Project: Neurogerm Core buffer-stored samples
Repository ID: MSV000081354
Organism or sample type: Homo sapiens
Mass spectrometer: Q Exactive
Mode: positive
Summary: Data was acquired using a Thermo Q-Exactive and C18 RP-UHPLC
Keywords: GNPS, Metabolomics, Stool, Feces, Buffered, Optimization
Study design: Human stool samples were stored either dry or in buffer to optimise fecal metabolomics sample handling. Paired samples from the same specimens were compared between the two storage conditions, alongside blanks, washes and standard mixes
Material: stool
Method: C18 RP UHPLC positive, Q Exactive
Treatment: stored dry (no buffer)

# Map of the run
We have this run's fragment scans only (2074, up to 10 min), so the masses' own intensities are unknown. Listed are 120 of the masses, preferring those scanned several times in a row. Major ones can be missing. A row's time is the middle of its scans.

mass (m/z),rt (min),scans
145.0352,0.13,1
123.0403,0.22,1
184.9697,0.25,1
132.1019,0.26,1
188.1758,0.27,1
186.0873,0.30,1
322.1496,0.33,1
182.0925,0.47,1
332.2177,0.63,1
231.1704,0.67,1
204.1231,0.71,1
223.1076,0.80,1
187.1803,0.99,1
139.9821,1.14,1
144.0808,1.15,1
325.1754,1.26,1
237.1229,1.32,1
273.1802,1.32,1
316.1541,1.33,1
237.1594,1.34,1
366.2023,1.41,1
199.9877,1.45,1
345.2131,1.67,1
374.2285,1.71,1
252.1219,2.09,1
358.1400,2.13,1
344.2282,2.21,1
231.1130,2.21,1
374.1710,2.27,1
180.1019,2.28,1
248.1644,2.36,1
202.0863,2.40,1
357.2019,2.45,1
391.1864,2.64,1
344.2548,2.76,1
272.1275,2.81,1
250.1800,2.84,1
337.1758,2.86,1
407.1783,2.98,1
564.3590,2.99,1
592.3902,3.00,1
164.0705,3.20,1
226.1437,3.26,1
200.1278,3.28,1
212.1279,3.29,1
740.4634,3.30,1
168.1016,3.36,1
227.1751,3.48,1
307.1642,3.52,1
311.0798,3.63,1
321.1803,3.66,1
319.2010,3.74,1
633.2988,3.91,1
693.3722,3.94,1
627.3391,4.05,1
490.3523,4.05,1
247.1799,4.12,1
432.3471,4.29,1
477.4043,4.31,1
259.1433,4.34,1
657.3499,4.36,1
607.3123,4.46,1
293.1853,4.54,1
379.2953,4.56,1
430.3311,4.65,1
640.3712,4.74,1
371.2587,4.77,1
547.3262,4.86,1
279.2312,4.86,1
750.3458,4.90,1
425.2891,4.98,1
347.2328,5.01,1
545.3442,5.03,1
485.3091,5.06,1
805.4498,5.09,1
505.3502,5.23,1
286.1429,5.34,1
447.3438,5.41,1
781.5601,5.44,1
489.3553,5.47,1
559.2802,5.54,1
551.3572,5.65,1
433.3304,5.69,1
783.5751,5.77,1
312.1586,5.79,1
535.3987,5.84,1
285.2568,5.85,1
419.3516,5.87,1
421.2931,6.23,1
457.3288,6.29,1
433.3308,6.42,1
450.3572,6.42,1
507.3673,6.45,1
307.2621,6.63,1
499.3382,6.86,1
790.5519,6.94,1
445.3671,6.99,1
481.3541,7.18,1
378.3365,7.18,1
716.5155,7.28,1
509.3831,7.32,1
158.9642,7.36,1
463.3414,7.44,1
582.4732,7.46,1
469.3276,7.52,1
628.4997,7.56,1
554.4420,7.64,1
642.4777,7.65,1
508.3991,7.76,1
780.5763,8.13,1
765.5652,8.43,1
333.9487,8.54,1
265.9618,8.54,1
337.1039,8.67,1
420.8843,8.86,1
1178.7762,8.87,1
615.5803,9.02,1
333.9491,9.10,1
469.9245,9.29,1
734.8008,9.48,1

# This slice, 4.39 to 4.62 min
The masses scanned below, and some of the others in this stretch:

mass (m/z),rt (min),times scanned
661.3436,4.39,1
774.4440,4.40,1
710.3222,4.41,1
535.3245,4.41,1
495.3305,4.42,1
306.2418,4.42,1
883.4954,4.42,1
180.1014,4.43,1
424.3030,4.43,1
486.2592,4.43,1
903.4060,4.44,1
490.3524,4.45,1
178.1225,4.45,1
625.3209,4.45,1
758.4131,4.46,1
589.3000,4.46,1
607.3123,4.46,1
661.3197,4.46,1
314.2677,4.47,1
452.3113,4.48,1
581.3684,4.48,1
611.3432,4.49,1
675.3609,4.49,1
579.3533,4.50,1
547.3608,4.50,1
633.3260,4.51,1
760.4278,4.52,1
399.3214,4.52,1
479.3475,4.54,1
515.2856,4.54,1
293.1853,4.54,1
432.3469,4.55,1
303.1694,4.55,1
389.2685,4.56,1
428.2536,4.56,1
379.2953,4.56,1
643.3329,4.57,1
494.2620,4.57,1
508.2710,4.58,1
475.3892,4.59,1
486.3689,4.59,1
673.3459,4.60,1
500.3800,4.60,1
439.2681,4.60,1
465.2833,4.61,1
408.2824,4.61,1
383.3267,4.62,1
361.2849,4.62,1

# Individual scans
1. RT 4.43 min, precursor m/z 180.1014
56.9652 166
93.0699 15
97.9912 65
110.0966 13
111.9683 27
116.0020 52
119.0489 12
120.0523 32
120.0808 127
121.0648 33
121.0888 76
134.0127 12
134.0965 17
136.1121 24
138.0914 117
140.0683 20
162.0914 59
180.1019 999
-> The ion is C10H14NO2+. Possibly formed in the source. Confidence 0.99.
Assigned peaks: 93.0699 C7H9+ | 110.0966 C7H12N+ | 119.0489 C8H7O+ | 120.0808 C8H10N+ | 121.0648 C8H9O+ | 121.0888 C8H11N+• | 134.0965 C9H12N+ | 136.1121 C9H14N+ | 138.0914 C8H12NO+ | 162.0914 C10H12NO+ | 180.1019 precursor

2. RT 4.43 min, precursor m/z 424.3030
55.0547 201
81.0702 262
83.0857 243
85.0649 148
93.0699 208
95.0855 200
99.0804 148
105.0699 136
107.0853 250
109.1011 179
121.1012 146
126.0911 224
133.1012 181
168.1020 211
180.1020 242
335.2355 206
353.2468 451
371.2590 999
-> Tentative composition C24H42NO5+. A better scan would help confirm this. Confidence 0.75.
Assigned peaks: 55.0547 C4H7+ | 81.0702 C6H9+ | 83.0857 C6H11+ | 85.0649 C5H9O+ | 93.0699 C7H9+ | 95.0855 C7H11+ | 99.0804 C6H11O+ | 105.0699 C8H9+ | 107.0853 C8H11+ | 109.1011 C8H13+ | 121.1012 C9H13+ | 133.1012 C10H13+ | 168.1020 C9H14NO2+ | 180.1020 C10H14NO2+ | 335.2355 C24H31O+ | 353.2468 C24H33O2+ | 371.2590 C24H35O3+

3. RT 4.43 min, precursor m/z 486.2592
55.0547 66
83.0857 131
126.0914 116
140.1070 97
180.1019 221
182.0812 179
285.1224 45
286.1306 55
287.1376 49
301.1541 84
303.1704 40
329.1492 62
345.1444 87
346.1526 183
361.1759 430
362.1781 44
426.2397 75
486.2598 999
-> Ion C26H36N3O6+, likely [M+H]+ of C26H35N3O6; structure open. Confidence 0.74.
Assigned peaks: 55.0547 C4H7+ | 83.0857 C6H11+ | 126.0914 C7H12NO+ | 140.1070 C8H14NO+ | 180.1019 C10H14NO2+ | 182.0812 C9H12NO3+ | 285.1224 C16H17N2O3+ | 286.1306 C16H18N2O3+• | 287.1376 C16H19N2O3+ | 301.1541 C17H21N2O3+ | 303.1704 C17H23N2O3+ | 329.1492 C18H21N2O4+ | 345.1444 C18H21N2O5+ | 346.1526 C18H22N2O5+• | 361.1759 C19H25N2O5+ | 426.2397 C24H32N3O4+ | 486.2598 precursor

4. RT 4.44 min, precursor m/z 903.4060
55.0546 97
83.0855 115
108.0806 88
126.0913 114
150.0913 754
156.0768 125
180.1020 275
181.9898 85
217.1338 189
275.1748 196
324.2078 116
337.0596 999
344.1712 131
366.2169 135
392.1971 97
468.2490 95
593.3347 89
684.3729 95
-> By mass alone: 150.0913 C9H12NO+, 126.0913 C7H12NO+, 108.0806 C7H10N+, 83.0855 C6H11+, 55.0546 C4H7+.

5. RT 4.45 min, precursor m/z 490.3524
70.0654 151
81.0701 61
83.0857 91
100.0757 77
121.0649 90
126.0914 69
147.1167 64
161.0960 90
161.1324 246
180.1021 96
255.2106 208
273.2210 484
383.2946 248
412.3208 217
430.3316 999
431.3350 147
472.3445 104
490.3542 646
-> The ion is C29H48NO5+. Confidence 1.00.
Assigned peaks: 70.0654 C4H8N+ | 81.0701 C6H9+ | 83.0857 C6H11+ | 100.0757 C5H10NO+ | 121.0649 C8H9O+ | 126.0914 C7H12NO+ | 147.1167 C11H15+ | 161.0960 C11H13O+ | 161.1324 C12H17+ | 180.1021 C10H14NO2+ | 255.2106 C19H27+ | 273.2210 C19H29O+ | 383.2946 C26H39O2+ | 412.3208 C27H42NO2+ | 430.3316 C27H44NO3+ | 472.3445 C29H46NO4+ | 490.3542 precursor

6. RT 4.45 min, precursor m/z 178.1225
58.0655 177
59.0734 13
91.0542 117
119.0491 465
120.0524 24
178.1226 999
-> The ion is C11H16NO+. Confidence 1.00.
Candidates for C11H16NO [M]+, with the chance of each: 34% (3-formylphenyl)methyl-trimethylazanium, C[N+](C)(C)Cc1cccc(C=O)c1 | 27% (2-formylphenyl)methyl-trimethylazanium, C[N+](C)(C)Cc1ccccc1C=O | 16% trimethyl(phenacyl)azanium, C[N+](C)(C)CC(=O)c1ccccc1 | 4% (4-formylphenyl)methyl-trimethylazanium, C[N+](C)(C)Cc1ccc(C=O)cc1 | 19% other
Assigned peaks: 58.0655 C3H8N+ | 91.0542 C7H7+ | 119.0491 C8H7O+ | 178.1226 precursor

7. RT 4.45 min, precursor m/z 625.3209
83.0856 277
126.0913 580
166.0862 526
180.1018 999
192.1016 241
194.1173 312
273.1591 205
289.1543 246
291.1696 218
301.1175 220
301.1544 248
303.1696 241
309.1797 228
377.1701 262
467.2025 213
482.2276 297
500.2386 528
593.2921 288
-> Tentative composition C33H45N4O8+. The call may need more than this one scan. Confidence 0.61.
Assigned peaks: 83.0856 C6H11+ | 126.0913 C7H12NO+ | 166.0862 C9H12NO2+ | 180.1018 C10H14NO2+ | 192.1016 C11H14NO2+ | 194.1173 C11H16NO2+ | 273.1591 C16H21N2O2+ | 289.1543 C16H21N2O3+ | 291.1696 C16H23N2O3+ | 301.1175 C16H17N2O4+ | 301.1544 C17H21N2O3+ | 303.1696 C17H23N2O3+ | 309.1797 C16H25N2O4+ | 377.1701 C19H25N2O6+ | 482.2276 C26H32N3O6+ | 500.2386 C26H34N3O7+

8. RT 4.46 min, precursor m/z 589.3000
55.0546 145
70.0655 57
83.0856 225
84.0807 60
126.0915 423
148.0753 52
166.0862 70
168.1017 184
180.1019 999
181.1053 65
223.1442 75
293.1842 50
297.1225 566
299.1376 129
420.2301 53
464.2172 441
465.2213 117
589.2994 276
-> Tentative composition C33H41N4O6+. Another ion of the same compound would help confirm this. Confidence 0.64.
Assigned peaks: 55.0546 C4H7+ | 70.0655 C4H8N+ | 83.0856 C6H11+ | 84.0807 C5H10N+ | 126.0915 C7H12NO+ | 148.0753 C9H10NO+ | 166.0862 C9H12NO2+ | 168.1017 C9H14NO2+ | 180.1019 C10H14NO2+ | 223.1442 C12H19N2O2+ | 297.1225 C17H17N2O3+ | 299.1376 C17H19N2O3+ | 464.2172 C26H30N3O5+ | 589.2994 precursor

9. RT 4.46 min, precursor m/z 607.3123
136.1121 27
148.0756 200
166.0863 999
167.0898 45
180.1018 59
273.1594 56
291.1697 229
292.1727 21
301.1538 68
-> Tentative composition C33H43N4O7+. Confidence 0.88.
Assigned peaks: 148.0756 C9H10NO+ | 166.0863 C9H12NO2+ | 180.1018 C10H14NO2+ | 273.1594 C16H21N2O2+ | 291.1697 C16H23N2O3+ | 301.1538 C17H21N2O3+

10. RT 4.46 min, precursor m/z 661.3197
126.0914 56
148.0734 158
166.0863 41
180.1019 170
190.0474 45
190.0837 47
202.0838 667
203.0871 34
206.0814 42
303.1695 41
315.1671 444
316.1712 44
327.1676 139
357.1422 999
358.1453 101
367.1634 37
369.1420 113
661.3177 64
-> Tentative composition C34H46N4NaO8+. Confidence 0.70. Class: Tetrapyrroles and derivatives.
Assigned peaks: 126.0914 C7H12NO+ | 148.0734 C7H11NNaO+ | 166.0863 C9H12NO2+ | 180.1019 C10H14NO2+ | 190.0474 C8H9NNaO3+ | 190.0837 C9H13NNaO2+ | 202.0838 C10H13NNaO2+ | 206.0814 C11H12NO3+ | 661.3177 precursor

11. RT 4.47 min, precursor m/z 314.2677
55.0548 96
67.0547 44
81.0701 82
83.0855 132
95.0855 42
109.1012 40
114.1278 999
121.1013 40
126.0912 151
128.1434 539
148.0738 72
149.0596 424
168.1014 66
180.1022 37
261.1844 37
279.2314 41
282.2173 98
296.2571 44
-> Tentative composition C18H36NO3+. Confidence 0.86.
Assigned peaks: 55.0548 C4H7+ | 67.0547 C5H7+ | 81.0701 C6H9+ | 83.0855 C6H11+ | 95.0855 C7H11+ | 109.1012 C8H13+ | 114.1278 C7H16N+ | 126.0912 C7H12NO+ | 128.1434 C8H18N+ | 168.1014 C9H14NO2+ | 279.2314 C18H31O2+ | 296.2571 C18H34NO2+

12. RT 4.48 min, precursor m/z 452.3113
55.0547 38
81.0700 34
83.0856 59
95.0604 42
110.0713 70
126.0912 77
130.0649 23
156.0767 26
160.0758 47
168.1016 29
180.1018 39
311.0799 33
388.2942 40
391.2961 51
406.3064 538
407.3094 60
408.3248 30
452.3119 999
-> Ion C24H42N3O5+, likely [M+H]+ of C24H41N3O5; structure open. Confidence 0.74.
Candidates for C24H41N3O5 [M+H]+, with the chance of each: 17% O=C(O)CCCCCCCCCCCCCCCCC(=O)NC(Cc1cnc[nH]1)C(=O)O (in silico) | 83% other
Assigned peaks: 55.0547 C4H7+ | 81.0700 C6H9+ | 83.0856 C6H11+ | 95.0604 C5H7N2+ | 110.0713 C5H8N3+ | 126.0912 C7H12NO+ | 130.0649 C9H8N+ | 156.0767 C6H10N3O2+ | 160.0758 C10H10NO+ | 168.1016 C9H14NO2+ | 180.1018 C10H14NO2+ | 388.2942 C23H38N3O2+ | 391.2961 C23H39N2O3+ | 406.3064 C23H40N3O3+ | 452.3119 precursor

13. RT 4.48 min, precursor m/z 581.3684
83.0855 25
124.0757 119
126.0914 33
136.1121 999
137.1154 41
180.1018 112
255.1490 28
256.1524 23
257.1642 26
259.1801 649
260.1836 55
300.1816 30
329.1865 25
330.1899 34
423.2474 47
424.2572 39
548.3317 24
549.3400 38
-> By mass alone: 136.1121 C9H14N+, 124.0757 C7H10NO+.

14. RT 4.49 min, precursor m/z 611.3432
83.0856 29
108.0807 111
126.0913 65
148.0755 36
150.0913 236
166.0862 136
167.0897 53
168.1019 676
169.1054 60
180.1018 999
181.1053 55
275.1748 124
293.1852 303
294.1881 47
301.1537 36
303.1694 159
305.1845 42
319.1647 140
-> Tentative composition C33H47N4O7+. Confidence 0.85.
Assigned peaks: 108.0807 C7H10N+ | 126.0913 C7H12NO+ | 150.0913 C9H12NO+ | 166.0862 C9H12NO2+ | 168.1019 C9H14NO2+ | 180.1018 C10H14NO2+ | 275.1748 C16H23N2O2+ | 293.1852 C16H25N2O3+ | 303.1694 C17H23N2O3+ | 305.1845 C17H25N2O3+ | 319.1647 C17H23N2O4+

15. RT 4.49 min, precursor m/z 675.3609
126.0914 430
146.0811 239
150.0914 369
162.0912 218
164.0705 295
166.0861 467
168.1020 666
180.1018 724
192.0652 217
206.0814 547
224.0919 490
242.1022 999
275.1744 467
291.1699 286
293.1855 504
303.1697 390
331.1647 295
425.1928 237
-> By mass alone: 150.0914 C9H12NO+, 146.0811 C6H12NO3+, 126.0914 C7H12NO+.

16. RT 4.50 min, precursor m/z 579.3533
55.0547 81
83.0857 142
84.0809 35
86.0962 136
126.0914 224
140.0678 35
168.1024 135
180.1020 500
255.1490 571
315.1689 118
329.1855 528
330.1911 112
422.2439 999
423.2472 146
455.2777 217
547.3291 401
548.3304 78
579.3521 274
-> Ion C33H47N4O5+, likely [M+H]+ of C33H46N4O5; structure open. Confidence 0.70.
Assigned peaks: 55.0547 C4H7+ | 83.0857 C6H11+ | 86.0962 C5H12N+ | 126.0914 C7H12NO+ | 168.1024 C9H14NO2+ | 180.1020 C10H14NO2+ | 255.1490 C16H19N2O+ | 315.1689 C18H23N2O3+ | 329.1855 C19H25N2O3+ | 422.2439 C25H32N3O3+ | 547.3291 C32H43N4O4+ | 579.3521 precursor

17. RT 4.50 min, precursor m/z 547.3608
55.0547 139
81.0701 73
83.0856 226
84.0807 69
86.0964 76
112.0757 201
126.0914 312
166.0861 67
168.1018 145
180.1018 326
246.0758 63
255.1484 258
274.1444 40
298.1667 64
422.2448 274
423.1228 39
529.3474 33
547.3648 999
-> By mass alone: 126.0914 C7H12NO+, 112.0757 C6H10NO+, 86.0964 C5H12N+, 84.0807 C5H10N+, 83.0856 C6H11+, 81.0701 C6H9+, 55.0547 C4H7+. Possible markers: 86.0964 (leucine or isoleucine immonium), 84.0807 (lysine or pipecolate immonium).

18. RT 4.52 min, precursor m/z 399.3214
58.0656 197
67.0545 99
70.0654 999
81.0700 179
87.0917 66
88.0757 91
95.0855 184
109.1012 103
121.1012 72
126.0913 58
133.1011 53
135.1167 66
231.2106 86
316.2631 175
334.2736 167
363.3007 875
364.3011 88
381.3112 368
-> Ion C22H43N2O4+, likely [M+H]+ of C22H42N2O4; structure open. Confidence 0.92.
Assigned peaks: 58.0656 C3H8N+ | 67.0545 C5H7+ | 70.0654 C4H8N+ | 81.0700 C6H9+ | 87.0917 C4H11N2+ | 88.0757 C4H10NO+ | 95.0855 C7H11+ | 109.1012 C8H13+ | 121.1012 C9H13+ | 126.0913 C7H12NO+ | 133.1011 C10H13+ | 135.1167 C10H15+ | 316.2631 C21H34NO+ | 334.2736 C21H36NO2+ | 363.3007 C22H39N2O2+ | 381.3112 C22H41N2O3+

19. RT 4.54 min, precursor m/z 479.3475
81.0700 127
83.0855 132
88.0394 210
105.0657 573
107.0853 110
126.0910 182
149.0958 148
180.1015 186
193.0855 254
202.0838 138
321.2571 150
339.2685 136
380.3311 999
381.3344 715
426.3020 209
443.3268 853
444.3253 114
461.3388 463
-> Ion C27H47N2O5+, likely [M+H]+ of C27H46N2O5; structure open. Confidence 0.75.
Assigned peaks: 81.0700 C6H9+ | 83.0855 C6H11+ | 88.0394 C3H6NO2+ | 105.0657 C3H9N2O2+ | 107.0853 C8H11+ | 126.0910 C7H12NO+ | 149.0958 C10H13O+ | 180.1015 C10H14NO2+ | 193.0855 C11H13O3+ | 321.2571 C24H33+ | 339.2685 C24H35O+ | 381.3344 C24H45O3+ | 426.3020 C27H40NO3+ | 443.3268 C27H43N2O3+ | 461.3388 C27H45N2O4+

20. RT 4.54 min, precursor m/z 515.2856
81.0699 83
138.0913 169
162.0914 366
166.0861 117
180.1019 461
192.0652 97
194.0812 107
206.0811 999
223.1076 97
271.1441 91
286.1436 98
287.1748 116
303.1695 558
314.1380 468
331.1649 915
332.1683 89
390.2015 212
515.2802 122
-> By mass alone: 138.0913 C8H12NO+, 81.0699 C6H9+. Ranked ion formulas (unconfirmed): C27H39N4O6+, score 0.10.

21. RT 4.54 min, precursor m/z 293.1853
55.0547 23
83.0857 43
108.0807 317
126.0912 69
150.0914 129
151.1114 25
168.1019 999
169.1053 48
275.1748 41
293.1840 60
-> The ion is C16H25N2O3+. Confidence 0.98.
Assigned peaks: 83.0857 C6H11+ | 108.0807 C7H10N+ | 126.0912 C7H12NO+ | 150.0914 C9H12NO+ | 168.1019 C9H14NO2+ | 275.1748 C16H23N2O2+ | 293.1840 precursor

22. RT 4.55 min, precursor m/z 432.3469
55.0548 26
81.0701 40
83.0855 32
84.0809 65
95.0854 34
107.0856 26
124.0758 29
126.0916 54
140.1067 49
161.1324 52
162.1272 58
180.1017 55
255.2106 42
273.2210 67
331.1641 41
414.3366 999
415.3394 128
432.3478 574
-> Tentatively CC1CNC2C(C)C3C(CC4C5CCC6CC(O)CCC6(C)C5CCC43C)OC2(O)C1 or a related isomer (C27H45NO3, [M+H]+). Confidence 0.50.
Candidates for C27H45NO3 [M+H]+, with the chance of each: 35% CC1CNC2C(C)C3C(CC4C5CCC6CC(O)CCC6(C)C5CCC43C)OC2(O)C1 | 6% CC1CNC2(CC1O)OC1CC3C4CCC5CC(O)CCC5(C)C4CCC3(C)C1C2C | 3% Peimine, CC1CCC2N(C1)CC1C3CC4C(CC(O)C5CC(O)CCC54C)C3CCC1C2(C)O | 56% other
Assigned peaks: 81.0701 C6H9+ | 84.0809 C5H10N+ | 126.0916 C7H12NO+ | 140.1067 C8H14NO+ | 161.1324 C12H17+ | 162.1272 C11H16N+ | 180.1017 C10H14NO2+ | 255.2106 C19H27+ | 273.2210 C19H29O+ | 414.3366 C27H44NO2+ | 432.3478 precursor

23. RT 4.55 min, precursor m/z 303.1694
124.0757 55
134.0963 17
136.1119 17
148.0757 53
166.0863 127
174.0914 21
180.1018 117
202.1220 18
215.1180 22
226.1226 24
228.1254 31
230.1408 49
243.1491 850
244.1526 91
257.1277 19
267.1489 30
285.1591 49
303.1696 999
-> The ion is C17H23N2O3+. Confidence 0.99.
Assigned peaks: 124.0757 C7H10NO+ | 148.0757 C9H10NO+ | 166.0863 C9H12NO2+ | 180.1018 C10H14NO2+ | 243.1491 C15H19N2O+ | 285.1591 C17H21N2O2+ | 303.1696 precursor

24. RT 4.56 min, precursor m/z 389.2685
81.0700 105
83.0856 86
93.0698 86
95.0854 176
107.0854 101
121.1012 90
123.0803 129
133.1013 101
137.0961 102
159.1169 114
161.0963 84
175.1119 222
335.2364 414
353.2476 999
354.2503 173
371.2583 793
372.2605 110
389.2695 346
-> The ion is C24H37O4+. Confidence 1.00.
Assigned peaks: 81.0700 C6H9+ | 83.0856 C6H11+ | 93.0698 C7H9+ | 95.0854 C7H11+ | 107.0854 C8H11+ | 121.1012 C9H13+ | 123.0803 C8H11O+ | 133.1013 C10H13+ | 137.0961 C9H13O+ | 159.1169 C12H15+ | 161.0963 C11H13O+ | 175.1119 C12H15O+ | 335.2364 C24H31O+ | 353.2476 C24H33O2+ | 371.2583 C24H35O3+ | 389.2695 precursor

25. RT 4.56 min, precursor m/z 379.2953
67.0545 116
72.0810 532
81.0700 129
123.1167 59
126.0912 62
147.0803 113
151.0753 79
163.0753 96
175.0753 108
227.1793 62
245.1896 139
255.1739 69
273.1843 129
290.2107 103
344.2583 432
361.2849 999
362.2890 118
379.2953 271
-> Ion C22H39N2O3+, likely [M+H]+ of C22H38N2O3; structure open. Confidence 0.89.
Assigned peaks: 67.0545 C5H7+ | 72.0810 C4H10N+ | 81.0700 C6H9+ | 123.1167 C9H15+ | 126.0912 C7H12NO+ | 147.0803 C10H11O+ | 151.0753 C9H11O2+ | 163.0753 C10H11O2+ | 175.0753 C11H11O2+ | 245.1896 C17H25O+ | 290.2107 C18H28NO2+ | 344.2583 C22H34NO2+ | 361.2849 C22H37N2O2+ | 379.2953 precursor

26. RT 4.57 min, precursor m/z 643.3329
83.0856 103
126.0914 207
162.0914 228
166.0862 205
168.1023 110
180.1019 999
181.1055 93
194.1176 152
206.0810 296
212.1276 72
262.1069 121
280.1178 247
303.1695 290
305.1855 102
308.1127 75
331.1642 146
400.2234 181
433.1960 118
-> By mass alone: 126.0914 C7H12NO+, 83.0856 C6H11+.

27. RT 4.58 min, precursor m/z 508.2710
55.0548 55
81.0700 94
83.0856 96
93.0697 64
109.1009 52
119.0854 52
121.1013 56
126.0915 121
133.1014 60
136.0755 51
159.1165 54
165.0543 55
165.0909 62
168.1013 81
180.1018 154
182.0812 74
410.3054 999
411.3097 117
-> Tentative composition C27H42NO6S+. Confidence 0.61. Class: Steroids and steroid derivatives.
Assigned peaks: 55.0548 C4H7+ | 81.0700 C6H9+ | 83.0856 C6H11+ | 93.0697 C7H9+ | 109.1009 C8H13+ | 119.0854 C9H11+ | 121.1013 C9H13+ | 126.0915 C7H12NO+ | 133.1014 C10H13+ | 136.0755 C8H10NO+ | 159.1165 C12H15+ | 165.0543 C9H9O3+ | 165.0909 C10H13O2+ | 168.1013 C9H14NO2+ | 180.1018 C10H14NO2+ | 182.0812 C9H12NO3+ | 410.3054 C27H40NO2+

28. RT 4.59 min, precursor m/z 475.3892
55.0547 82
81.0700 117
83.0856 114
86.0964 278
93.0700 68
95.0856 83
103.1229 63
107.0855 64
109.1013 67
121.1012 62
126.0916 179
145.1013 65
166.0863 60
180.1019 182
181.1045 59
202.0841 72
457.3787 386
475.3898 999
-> Tentative composition C29H51N2O3+. Confidence 0.86.
Assigned peaks: 55.0547 C4H7+ | 81.0700 C6H9+ | 83.0856 C6H11+ | 86.0964 C5H12N+ | 93.0700 C7H9+ | 95.0856 C7H11+ | 103.1229 C5H15N2+ | 107.0855 C8H11+ | 109.1013 C8H13+ | 121.1012 C9H13+ | 126.0916 C7H12NO+ | 145.1013 C11H13+ | 166.0863 C9H12NO2+ | 180.1019 C10H14NO2+ | 457.3787 C29H49N2O2+ | 475.3898 precursor

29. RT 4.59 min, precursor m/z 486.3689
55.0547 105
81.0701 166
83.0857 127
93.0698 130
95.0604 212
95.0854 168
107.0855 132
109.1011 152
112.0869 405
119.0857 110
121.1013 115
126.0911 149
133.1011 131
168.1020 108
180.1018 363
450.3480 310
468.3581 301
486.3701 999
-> Ion C29H48N3O3+, likely [M+H]+ of C29H47N3O3; structure open. Confidence 0.96. Class: Steroids and steroid derivatives.
Assigned peaks: 55.0547 C4H7+ | 81.0701 C6H9+ | 83.0857 C6H11+ | 93.0698 C7H9+ | 95.0604 C5H7N2+ | 95.0854 C7H11+ | 107.0855 C8H11+ | 109.1011 C8H13+ | 112.0869 C5H10N3+ | 119.0857 C9H11+ | 121.1013 C9H13+ | 126.0911 C7H12NO+ | 133.1011 C10H13+ | 168.1020 C9H14NO2+ | 180.1018 C10H14NO2+ | 450.3480 C29H44N3O+ | 468.3581 C29H46N3O2+ | 486.3701 precursor

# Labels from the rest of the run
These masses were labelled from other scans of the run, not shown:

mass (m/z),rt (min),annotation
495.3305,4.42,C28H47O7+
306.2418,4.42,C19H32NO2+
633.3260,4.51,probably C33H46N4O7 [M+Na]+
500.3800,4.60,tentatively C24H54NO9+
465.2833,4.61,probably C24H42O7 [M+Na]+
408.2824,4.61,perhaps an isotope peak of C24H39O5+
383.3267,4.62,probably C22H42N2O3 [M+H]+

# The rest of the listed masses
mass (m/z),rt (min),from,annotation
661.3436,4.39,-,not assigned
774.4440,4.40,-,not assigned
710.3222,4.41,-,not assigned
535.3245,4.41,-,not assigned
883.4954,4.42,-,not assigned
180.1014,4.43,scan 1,C10H14NO2+
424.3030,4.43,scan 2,tentatively C24H42NO5+
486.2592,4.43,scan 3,probably C26H35N3O6 [M+H]+
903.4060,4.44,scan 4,not assigned
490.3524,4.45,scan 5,C29H48NO5+
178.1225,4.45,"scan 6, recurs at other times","C11H16NO+ (perhaps background, or a peak's tail)"
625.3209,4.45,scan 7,tentatively C33H45N4O8+
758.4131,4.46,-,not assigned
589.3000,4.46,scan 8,tentatively C33H41N4O6+
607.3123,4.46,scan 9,tentatively C33H43N4O7+
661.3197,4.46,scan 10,tentatively C34H46N4NaO8+
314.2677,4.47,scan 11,tentatively C18H36NO3+
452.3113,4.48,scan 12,probably C24H41N3O5 [M+H]+
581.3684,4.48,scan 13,not assigned
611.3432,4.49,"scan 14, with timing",probably [M+H]+ of the molecule that gives 633.3260 (C33H46N4O7)
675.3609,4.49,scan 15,not assigned
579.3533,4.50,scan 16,probably C33H46N4O5 [M+H]+
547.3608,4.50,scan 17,not assigned
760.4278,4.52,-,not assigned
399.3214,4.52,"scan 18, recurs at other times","probably C22H42N2O4 [M+H]+ (perhaps background, or a peak's tail)"
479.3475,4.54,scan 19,probably C27H46N2O5 [M+H]+
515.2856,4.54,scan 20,not assigned
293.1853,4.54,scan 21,C16H25N2O3+
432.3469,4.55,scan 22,"tentatively CC1CNC2C(C)C3C(CC4C5CCC6CC(O)CCC6(C)C5CCC43C)OC2(O)C1 or an isomer, C27H45NO3 [M+H]+"
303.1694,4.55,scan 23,C17H23N2O3+
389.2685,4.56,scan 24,C24H37O4+
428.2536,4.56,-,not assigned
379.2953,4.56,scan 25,probably C22H38N2O3 [M+H]+
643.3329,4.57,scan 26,not assigned
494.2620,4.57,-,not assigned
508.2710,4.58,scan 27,tentatively C27H42NO6S+
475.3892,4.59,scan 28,tentatively C29H51N2O3+
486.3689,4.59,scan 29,probably C29H47N3O3 [M+H]+
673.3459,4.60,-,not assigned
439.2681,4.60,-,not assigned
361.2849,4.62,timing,probably [M+H-H2O]+ of the molecule that gives 379.2953 (C22H38N2O3)

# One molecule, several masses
- At 4.51 min, 2 masses probably come from one molecule, C33H46N4O7: 633.3260 [M+Na]+ and 611.3432 [M+H]+.
- At 4.56 min, 2 masses probably come from one molecule, C22H38N2O3: 379.2953 [M+H]+ and 361.2849 [M+H-H2O]+.